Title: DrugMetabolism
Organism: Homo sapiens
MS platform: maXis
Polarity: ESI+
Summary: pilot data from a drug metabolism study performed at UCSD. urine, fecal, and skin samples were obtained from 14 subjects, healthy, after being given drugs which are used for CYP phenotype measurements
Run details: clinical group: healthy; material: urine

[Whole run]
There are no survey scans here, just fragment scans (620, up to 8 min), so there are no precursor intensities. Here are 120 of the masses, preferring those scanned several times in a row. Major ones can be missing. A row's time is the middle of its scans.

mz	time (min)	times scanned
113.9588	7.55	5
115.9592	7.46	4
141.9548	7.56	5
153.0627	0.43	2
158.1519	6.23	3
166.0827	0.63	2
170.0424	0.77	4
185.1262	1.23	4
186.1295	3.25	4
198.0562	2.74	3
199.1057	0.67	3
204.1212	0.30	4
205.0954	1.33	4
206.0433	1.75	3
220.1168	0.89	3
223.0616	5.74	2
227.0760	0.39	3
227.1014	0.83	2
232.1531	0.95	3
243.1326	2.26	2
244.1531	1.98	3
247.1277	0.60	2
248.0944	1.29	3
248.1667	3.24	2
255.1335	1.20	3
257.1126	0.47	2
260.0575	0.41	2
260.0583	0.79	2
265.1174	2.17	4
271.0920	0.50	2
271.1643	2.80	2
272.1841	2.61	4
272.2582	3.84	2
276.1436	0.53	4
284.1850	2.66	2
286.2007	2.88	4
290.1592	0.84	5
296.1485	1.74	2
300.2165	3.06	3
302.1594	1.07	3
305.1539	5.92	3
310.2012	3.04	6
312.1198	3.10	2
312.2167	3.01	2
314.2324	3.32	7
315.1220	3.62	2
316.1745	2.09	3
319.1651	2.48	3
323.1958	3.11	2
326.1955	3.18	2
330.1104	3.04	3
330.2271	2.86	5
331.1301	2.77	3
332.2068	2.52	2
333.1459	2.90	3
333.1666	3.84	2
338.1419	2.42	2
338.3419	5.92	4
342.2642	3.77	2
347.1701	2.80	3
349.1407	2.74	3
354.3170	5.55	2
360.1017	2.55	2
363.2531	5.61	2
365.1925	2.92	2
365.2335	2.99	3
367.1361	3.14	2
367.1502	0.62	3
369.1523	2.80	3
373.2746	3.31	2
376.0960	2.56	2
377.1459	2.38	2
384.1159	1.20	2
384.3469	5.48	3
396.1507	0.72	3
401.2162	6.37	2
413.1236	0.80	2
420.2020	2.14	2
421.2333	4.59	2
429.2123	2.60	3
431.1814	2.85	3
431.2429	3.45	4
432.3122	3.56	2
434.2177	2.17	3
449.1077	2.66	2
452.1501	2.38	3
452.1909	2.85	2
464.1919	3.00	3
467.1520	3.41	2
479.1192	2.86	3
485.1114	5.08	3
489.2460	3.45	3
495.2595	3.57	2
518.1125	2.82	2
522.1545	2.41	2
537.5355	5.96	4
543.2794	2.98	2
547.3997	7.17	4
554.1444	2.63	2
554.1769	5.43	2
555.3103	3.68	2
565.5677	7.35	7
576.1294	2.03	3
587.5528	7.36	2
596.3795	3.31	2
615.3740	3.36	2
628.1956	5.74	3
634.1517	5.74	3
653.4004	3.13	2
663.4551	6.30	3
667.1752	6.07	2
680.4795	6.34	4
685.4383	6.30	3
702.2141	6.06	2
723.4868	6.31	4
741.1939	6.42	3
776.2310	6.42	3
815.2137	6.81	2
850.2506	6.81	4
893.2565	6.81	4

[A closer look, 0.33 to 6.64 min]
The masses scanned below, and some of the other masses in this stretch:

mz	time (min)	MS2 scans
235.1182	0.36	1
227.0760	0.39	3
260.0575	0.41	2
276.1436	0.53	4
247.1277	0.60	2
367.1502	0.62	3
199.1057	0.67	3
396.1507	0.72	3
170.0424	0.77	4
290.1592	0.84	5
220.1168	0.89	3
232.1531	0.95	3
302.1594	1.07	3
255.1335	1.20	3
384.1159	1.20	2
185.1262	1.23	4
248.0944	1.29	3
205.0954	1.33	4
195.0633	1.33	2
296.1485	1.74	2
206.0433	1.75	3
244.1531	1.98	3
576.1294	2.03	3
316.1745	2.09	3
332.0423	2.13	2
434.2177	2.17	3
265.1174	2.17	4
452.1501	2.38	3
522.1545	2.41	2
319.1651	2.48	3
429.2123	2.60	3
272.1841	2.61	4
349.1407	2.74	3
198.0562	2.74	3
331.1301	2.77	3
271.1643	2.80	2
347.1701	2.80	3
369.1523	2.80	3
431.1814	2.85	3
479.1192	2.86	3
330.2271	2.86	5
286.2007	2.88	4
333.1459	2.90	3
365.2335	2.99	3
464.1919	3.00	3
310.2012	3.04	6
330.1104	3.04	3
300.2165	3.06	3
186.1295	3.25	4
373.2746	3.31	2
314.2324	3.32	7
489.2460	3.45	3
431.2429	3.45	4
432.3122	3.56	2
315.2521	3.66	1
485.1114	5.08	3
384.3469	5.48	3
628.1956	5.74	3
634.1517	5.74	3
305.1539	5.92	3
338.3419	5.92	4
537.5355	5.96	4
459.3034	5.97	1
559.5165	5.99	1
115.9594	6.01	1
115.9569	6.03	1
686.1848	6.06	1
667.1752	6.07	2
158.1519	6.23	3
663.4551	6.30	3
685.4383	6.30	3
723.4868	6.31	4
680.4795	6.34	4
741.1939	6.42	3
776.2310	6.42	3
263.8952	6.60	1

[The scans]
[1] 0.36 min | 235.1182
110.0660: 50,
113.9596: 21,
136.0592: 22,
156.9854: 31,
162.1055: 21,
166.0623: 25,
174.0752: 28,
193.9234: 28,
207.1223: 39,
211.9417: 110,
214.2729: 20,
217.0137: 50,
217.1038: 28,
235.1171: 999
Ion formula probably C11H15N4O2+. The call may need more than this one scan.

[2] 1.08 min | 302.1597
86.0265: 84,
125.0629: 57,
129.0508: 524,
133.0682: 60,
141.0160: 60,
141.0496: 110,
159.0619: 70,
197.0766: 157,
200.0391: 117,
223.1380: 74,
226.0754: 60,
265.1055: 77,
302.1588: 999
Composition C14H24NO6+; not identified further. A better scan would help confirm this.

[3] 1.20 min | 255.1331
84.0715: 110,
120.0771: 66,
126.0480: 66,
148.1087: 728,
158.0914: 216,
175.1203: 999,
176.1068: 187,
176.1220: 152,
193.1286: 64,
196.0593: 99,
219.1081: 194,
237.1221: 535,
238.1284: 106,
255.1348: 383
[M+H]+ of C12H18N2O4; best candidate, uncertain: pyrraline, NC(CCCCn1c(C=O)ccc1CO)C(=O)O. Confidence 0.64. Class: Carboxylic acids and derivatives.
Peak formulas, by exact mass: 255.1348: C12H19N2O4+ precursor | 237.1221: C12H17N2O3+ loss of H2O | 196.0593: C9H10NO4+ loss of C3H9N | 176.1068: C11H14NO+ loss of CH5NO3
Possible structures for C12H18N2O4 [M+H]+ (probability): pyrraline, NC(CCCCn1c(C=O)ccc1CO)C(=O)O, p=0.64 | NCCCCC(C(=O)O)n1c(C=O)ccc1CO (in silico), p=0.03 | not listed, p=0.33

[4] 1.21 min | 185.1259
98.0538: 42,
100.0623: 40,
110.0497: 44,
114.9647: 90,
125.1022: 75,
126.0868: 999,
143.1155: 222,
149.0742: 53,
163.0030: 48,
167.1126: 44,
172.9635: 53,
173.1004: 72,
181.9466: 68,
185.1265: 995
Ion formula probably C9H17N2O2+. Some main peaks are unassigned, so the spectrum may be mixed.

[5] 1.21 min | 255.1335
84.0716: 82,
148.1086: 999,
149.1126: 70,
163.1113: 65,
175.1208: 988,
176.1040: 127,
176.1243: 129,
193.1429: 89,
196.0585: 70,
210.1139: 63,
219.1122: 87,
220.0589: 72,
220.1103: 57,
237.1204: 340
[M+H]+ of C12H18N2O4; best candidate, uncertain: pyrraline, NC(CCCCn1c(C=O)ccc1CO)C(=O)O. Confidence 0.64. Class: Carboxylic acids and derivatives.
Peak formulas, by exact mass: 237.1204: C12H17N2O3+ loss of H2O | 219.1122: C12H15N2O2+ loss of 2 H2O | 196.0585: C9H10NO4+ loss of C3H9N | 175.1208: C11H15N2+ loss of CH4O4 | 163.1113: C11H15O+ loss of CH4N2O3
Possible structures for C12H18N2O4 [M+H]+ (probability): pyrraline, NC(CCCCn1c(C=O)ccc1CO)C(=O)O, p=0.64 | NCCCCC(C(=O)O)n1c(C=O)ccc1CO (in silico), p=0.03 | not listed, p=0.33

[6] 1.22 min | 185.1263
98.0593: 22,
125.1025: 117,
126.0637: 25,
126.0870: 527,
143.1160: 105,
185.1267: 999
Composition C9H17N2O2+; not identified further. A better scan would help confirm this.

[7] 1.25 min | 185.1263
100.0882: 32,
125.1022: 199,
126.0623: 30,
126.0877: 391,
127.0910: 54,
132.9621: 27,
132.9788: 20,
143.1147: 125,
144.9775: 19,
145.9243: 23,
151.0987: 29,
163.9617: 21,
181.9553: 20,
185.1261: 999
Composition C9H17N2O2+; not identified further. A better scan would help confirm this.

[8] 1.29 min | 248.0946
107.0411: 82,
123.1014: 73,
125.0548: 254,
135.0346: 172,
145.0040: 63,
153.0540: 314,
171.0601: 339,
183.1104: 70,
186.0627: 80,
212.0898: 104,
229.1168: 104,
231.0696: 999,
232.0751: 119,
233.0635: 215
Ion formula probably C10H18NO4S+. A better scan would help confirm this. Confidence 0.84.
Peak formulas, by exact mass: 231.0696: C10H15O4S+ loss of NH3 | 212.0898: C10H14NO4+ | 153.0540: C8H9O3+

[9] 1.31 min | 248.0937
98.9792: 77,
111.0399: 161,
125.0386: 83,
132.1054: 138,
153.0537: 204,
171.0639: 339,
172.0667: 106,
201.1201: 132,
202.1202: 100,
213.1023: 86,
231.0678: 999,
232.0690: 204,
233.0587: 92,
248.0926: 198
Ion formula probably C10H18NO4S+. A better scan would help confirm this. Confidence 0.82.
Peak formulas, by exact mass: 248.0926: C10H18NO4S+ precursor | 231.0678: C10H15O4S+ loss of NH3 | 171.0639: C8H11O4+ loss of C2H7NS | 153.0537: C8H9O3+

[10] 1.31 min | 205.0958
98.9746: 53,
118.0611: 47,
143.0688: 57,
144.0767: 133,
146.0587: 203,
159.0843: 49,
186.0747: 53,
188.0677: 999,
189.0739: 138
Composition C11H13N2O2+; not identified further. A better scan would help confirm this.

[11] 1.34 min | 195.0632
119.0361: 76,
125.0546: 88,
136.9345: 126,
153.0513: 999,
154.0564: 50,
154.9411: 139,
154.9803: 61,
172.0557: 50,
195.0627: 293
Ion formula probably C10H11O4+. A better scan would help confirm this. Some main peaks are unassigned, so the spectrum may be mixed.

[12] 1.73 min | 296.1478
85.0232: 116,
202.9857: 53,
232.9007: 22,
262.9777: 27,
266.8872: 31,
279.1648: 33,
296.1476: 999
Ion formula probably C15H22NO5+. A better scan would help confirm this.

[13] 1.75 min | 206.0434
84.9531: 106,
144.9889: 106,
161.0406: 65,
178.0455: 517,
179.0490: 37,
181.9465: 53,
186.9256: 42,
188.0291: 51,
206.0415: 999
Composition C10H8NO4+; not identified further. A better scan would help confirm this.

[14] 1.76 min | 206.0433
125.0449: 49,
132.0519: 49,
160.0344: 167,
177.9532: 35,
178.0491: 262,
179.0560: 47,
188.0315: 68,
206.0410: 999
Mass differences fit H2O to 188.0315, CO to 178.0491.

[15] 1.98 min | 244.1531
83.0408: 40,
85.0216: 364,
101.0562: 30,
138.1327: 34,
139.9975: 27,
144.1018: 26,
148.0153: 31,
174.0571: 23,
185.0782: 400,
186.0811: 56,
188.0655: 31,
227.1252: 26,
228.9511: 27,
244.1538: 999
Composition C12H22NO4+; not identified further.

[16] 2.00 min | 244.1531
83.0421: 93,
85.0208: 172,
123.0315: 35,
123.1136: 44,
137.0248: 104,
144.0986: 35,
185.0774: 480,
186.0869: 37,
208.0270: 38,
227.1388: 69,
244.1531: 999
Composition C12H22NO4+; not identified further.

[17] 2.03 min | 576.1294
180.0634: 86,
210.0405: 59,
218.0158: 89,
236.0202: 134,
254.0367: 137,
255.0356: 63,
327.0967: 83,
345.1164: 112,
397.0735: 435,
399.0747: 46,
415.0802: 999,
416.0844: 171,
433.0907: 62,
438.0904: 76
Formula candidates: C30H26NO9S+, score 0.09.

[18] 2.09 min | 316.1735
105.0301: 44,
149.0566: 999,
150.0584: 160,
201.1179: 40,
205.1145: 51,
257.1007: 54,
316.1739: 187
Ion formula probably C15H26NO6+. Some main peaks are unassigned, so the spectrum may be mixed.

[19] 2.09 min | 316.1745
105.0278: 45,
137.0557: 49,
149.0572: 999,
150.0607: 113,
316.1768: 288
Ion formula probably C15H26NO6+. Some main peaks are unassigned, so the spectrum may be mixed.

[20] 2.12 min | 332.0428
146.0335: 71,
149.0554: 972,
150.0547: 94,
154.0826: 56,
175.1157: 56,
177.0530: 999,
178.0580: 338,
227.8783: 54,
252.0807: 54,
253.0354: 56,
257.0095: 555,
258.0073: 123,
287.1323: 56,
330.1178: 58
C12H14NO8S+; most likely C12H13NO8S as [M+H]+. No structure assigned. Confidence 0.78.
Peak formulas, by exact mass: 258.0073: C9H8NO6S+ loss of C3H6O2 | 257.0095: C10H9O6S+ loss of C2H5NO2 | 177.0530: C10H9O3+ loss of C2H5NO5S | 150.0547: C8H8NO2+ loss of C4H6O6S
Possible structures for C12H13NO8S [M+H]+ (probability): COc1ccc(C=CC(=O)NCC(=O)O)cc1OS(=O)(=O)O (in silico), p=0.06 | COc1cc(C=CC(=O)NCC(=O)O)ccc1OS(=O)(=O)O (in silico), p=0.05 | not listed, p=0.89

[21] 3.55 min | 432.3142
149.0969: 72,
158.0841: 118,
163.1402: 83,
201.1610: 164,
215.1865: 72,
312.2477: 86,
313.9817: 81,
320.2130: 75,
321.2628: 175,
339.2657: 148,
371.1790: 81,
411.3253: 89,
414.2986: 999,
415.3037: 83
Ion formula probably C26H42NO4+. Confidence 0.80.
Peak formulas, by exact mass: 414.2986: C26H40NO3+ loss of H2O | 339.2657: C24H35O+ loss of C2H7NO3 | 201.1610: C15H21+ | 149.0969: C10H13O+

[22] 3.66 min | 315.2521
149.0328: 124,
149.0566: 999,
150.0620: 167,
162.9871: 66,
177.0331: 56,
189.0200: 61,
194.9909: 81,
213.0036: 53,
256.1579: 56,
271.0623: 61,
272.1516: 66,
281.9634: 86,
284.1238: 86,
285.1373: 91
Ion formula probably C18H35O4+. A better scan would help confirm this. Some main peaks are unassigned, so the spectrum may be mixed.

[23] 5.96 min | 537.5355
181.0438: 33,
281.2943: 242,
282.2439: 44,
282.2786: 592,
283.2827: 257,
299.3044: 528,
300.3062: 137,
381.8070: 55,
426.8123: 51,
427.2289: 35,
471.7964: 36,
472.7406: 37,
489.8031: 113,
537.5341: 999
[M+H]+ of C34H68N2O2; a weak lead is N-[2-(hexadecanoylamino)ethyl]hexadecanamide, CCCCCCCCCCCCCCCC(=O)NCCNC(=O)CCCCCCCCCCCCCCC or something close to it. Confidence 0.62. Class: Fatty Acyls. A better scan would help confirm this.
Peak formulas, by exact mass: 537.5341: C34H69N2O2+ precursor | 299.3044: C18H39N2O+ | 282.2786: C18H36NO+ | 282.2439: C17H32NO2+ | 281.2943: C18H37N2+

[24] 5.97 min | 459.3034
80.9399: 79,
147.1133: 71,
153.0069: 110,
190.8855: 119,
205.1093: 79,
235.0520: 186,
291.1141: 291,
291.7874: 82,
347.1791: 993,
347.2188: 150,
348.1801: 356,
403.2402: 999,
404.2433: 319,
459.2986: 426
[M+H]+ of C28H43O3P; best candidate, uncertain: bis(2,4-ditert-butylphenyl) hydrogen phosphite, CC(C)(C)c1ccc(OP(O)Oc2ccc(C(C)(C)C)cc2C(C)(C)C)c(C(C)(C)C)c1. Confidence 0.52. Class: Benzene and substituted derivatives.
Peak formulas, by exact mass: 459.2986: C28H44O3P+ precursor | 403.2402: C24H36O3P+ loss of C4H8 | 347.1791: C20H28O3P+ loss of C8H16 | 291.1141: C16H20O3P+ loss of C12H24
Possible structures for C28H43O3P [M+H]+ (probability): bis(2,4-ditert-butylphenyl) hydrogen phosphite, CC(C)(C)c1ccc(OP(O)Oc2ccc(C(C)(C)C)cc2C(C)(C)C)c(C(C)(C)C)c1, p=0.52 | bis(2,6-ditert-butylphenyl) hydrogen phosphite, CC(C)(C)c1cccc(C(C)(C)C)c1OP(O)Oc1c(C(C)(C)C)cccc1C(C)(C)C, p=0.03 | not listed, p=0.45

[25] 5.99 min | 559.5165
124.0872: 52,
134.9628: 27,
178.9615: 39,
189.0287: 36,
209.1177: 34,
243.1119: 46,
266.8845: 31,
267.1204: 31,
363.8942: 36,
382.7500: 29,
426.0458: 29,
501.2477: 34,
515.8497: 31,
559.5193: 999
Elutes with scan 23, and the two masses fit one molecule, C34H68N2O2, as [M+H]+ there and [M+Na]+ here. So this ion is probably C34H68N2NaO2+.

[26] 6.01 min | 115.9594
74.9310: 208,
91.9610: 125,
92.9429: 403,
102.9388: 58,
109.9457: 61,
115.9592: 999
Reads as inorganic or metal-containing ion. Confidence 0.80.

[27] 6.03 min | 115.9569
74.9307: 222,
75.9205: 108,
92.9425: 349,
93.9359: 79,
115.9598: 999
Reads as inorganic or metal-containing ion. Confidence 0.80.

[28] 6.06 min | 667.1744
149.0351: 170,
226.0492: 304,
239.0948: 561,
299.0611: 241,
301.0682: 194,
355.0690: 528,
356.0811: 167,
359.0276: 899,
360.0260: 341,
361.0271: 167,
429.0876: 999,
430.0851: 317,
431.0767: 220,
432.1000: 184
Reads as siloxane background ion. A better scan would help confirm this. Confidence 0.93.

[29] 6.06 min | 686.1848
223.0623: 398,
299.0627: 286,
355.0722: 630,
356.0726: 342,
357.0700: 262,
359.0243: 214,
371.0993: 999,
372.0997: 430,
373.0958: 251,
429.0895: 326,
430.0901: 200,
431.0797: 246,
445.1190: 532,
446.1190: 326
Formula candidates: C29H37NO16P+, score 0.46; C36H32NO13+, score 0.11.

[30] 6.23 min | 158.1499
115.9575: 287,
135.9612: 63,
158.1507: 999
Reads as inorganic or metal-containing ion. A better scan would help confirm this. Confidence 0.78.

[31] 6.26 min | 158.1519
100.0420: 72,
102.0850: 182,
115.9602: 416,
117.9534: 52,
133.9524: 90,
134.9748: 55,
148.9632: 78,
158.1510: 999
Reads as inorganic or metal-containing ion. A better scan would help confirm this. Confidence 0.77.

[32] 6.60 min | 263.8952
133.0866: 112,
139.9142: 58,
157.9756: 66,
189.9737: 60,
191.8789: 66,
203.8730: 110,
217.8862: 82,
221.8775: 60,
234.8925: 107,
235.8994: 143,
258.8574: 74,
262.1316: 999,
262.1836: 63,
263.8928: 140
Mass differences fit CO to 235.8994, C2H4O2 to 203.8730.

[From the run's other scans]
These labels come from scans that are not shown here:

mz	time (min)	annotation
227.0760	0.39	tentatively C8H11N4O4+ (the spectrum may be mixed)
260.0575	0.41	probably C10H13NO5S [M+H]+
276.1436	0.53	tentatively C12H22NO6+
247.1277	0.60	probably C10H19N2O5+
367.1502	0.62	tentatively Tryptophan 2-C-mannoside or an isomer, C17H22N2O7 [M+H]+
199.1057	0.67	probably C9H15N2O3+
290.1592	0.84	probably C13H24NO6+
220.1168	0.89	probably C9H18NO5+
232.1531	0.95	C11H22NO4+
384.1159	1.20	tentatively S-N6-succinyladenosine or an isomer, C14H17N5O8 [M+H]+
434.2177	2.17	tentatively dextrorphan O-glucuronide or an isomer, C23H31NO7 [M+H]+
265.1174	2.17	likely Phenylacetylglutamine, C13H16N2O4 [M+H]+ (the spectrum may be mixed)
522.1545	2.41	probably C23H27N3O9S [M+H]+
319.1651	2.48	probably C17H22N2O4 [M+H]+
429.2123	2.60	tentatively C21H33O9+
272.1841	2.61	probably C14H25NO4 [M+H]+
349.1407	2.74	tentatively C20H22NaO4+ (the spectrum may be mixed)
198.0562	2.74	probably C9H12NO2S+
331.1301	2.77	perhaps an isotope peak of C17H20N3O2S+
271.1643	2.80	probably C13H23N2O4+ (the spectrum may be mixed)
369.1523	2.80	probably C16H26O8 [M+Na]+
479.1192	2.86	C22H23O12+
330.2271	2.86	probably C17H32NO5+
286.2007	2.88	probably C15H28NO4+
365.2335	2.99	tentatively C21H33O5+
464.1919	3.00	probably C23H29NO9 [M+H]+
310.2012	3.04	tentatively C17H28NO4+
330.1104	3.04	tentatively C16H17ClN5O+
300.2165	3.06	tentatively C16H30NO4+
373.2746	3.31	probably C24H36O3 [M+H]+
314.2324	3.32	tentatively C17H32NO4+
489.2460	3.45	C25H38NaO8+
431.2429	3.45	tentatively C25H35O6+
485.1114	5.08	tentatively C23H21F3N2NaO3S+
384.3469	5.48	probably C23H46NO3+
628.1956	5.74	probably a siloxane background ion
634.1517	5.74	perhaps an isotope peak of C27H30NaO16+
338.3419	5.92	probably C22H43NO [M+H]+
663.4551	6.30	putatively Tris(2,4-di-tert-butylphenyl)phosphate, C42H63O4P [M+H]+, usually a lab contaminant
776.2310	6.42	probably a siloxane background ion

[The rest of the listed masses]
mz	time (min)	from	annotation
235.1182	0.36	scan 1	tentatively C11H15N4O2+
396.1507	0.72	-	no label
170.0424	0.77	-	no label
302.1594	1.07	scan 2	probably C14H24NO6+
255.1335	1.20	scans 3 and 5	tentatively pyrraline, C12H18N2O4 [M+H]+
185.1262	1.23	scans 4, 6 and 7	tentatively C9H17N2O2+ (the spectrum may be mixed)
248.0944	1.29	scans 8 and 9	tentatively C10H18NO4S+
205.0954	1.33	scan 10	probably C11H13N2O2+
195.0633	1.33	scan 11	tentatively C10H11O4+ (the spectrum may be mixed)
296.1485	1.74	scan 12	tentatively C15H22NO5+
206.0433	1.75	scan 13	probably C10H8NO4+
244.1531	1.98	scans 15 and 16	probably C12H22NO4+
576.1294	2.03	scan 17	no label
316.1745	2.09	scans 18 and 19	tentatively C15H26NO6+ (the spectrum may be mixed)
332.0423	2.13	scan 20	probably C12H13NO8S [M+H]+
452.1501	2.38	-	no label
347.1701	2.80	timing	probably [M+H]+ of the molecule that gives 369.1523 (C16H26O8)
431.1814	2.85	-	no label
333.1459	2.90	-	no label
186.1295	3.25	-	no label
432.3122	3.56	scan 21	tentatively C26H42NO4+
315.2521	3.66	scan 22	tentatively C18H35O4+ (the spectrum may be mixed)
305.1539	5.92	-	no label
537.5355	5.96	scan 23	tentatively N-[2-(hexadecanoylamino)ethyl]hexadecanamide or an isomer, C34H68N2O2 [M+H]+, usually a lab contaminant
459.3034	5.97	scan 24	tentatively bis(2,4-ditert-butylphenyl) hydrogen phosphite, C28H43O3P [M+H]+, usually a lab contaminant
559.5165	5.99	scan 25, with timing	probably [M+Na]+ of the molecule that gives 537.5355 (tentatively N-[2-(hexadecanoylamino)ethyl]hexadecanamide or an isomer), usually a lab contaminant
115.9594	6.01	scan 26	probably an inorganic or metal-containing ion
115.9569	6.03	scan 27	probably an inorganic or metal-containing ion
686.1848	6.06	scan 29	no label
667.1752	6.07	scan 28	probably a siloxane background ion
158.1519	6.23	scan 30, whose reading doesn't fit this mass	no label
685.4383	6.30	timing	probably [M+Na]+ of the molecule that gives 663.4551 (putatively Tris(2,4-di-tert-butylphenyl)phosphate), usually a lab contaminant
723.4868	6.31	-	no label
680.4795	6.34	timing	probably [M+NH4]+ of the molecule that gives 663.4551 (putatively Tris(2,4-di-tert-butylphenyl)phosphate), usually a lab contaminant
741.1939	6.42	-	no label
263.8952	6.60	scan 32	no label

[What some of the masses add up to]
- At 2.80 min, 2 masses probably come from one molecule, C16H26O8: 369.1523 [M+Na]+ and 347.1701 [M+H]+.
- At 5.96 min, 2 masses probably come from one molecule, tentatively N-[2-(hexadecanoylamino)ethyl]hexadecanamide or an isomer (C34H68N2O2), usually a lab contaminant: 537.5355 [M+H]+ and 559.5165 [M+Na]+.
- At 6.30 min, 3 masses probably come from one molecule, putatively Tris(2,4-di-tert-butylphenyl)phosphate (C42H63O4P), usually a lab contaminant: 663.4551 [M+H]+, 685.4383 [M+Na]+ and 680.4795 [M+NH4]+.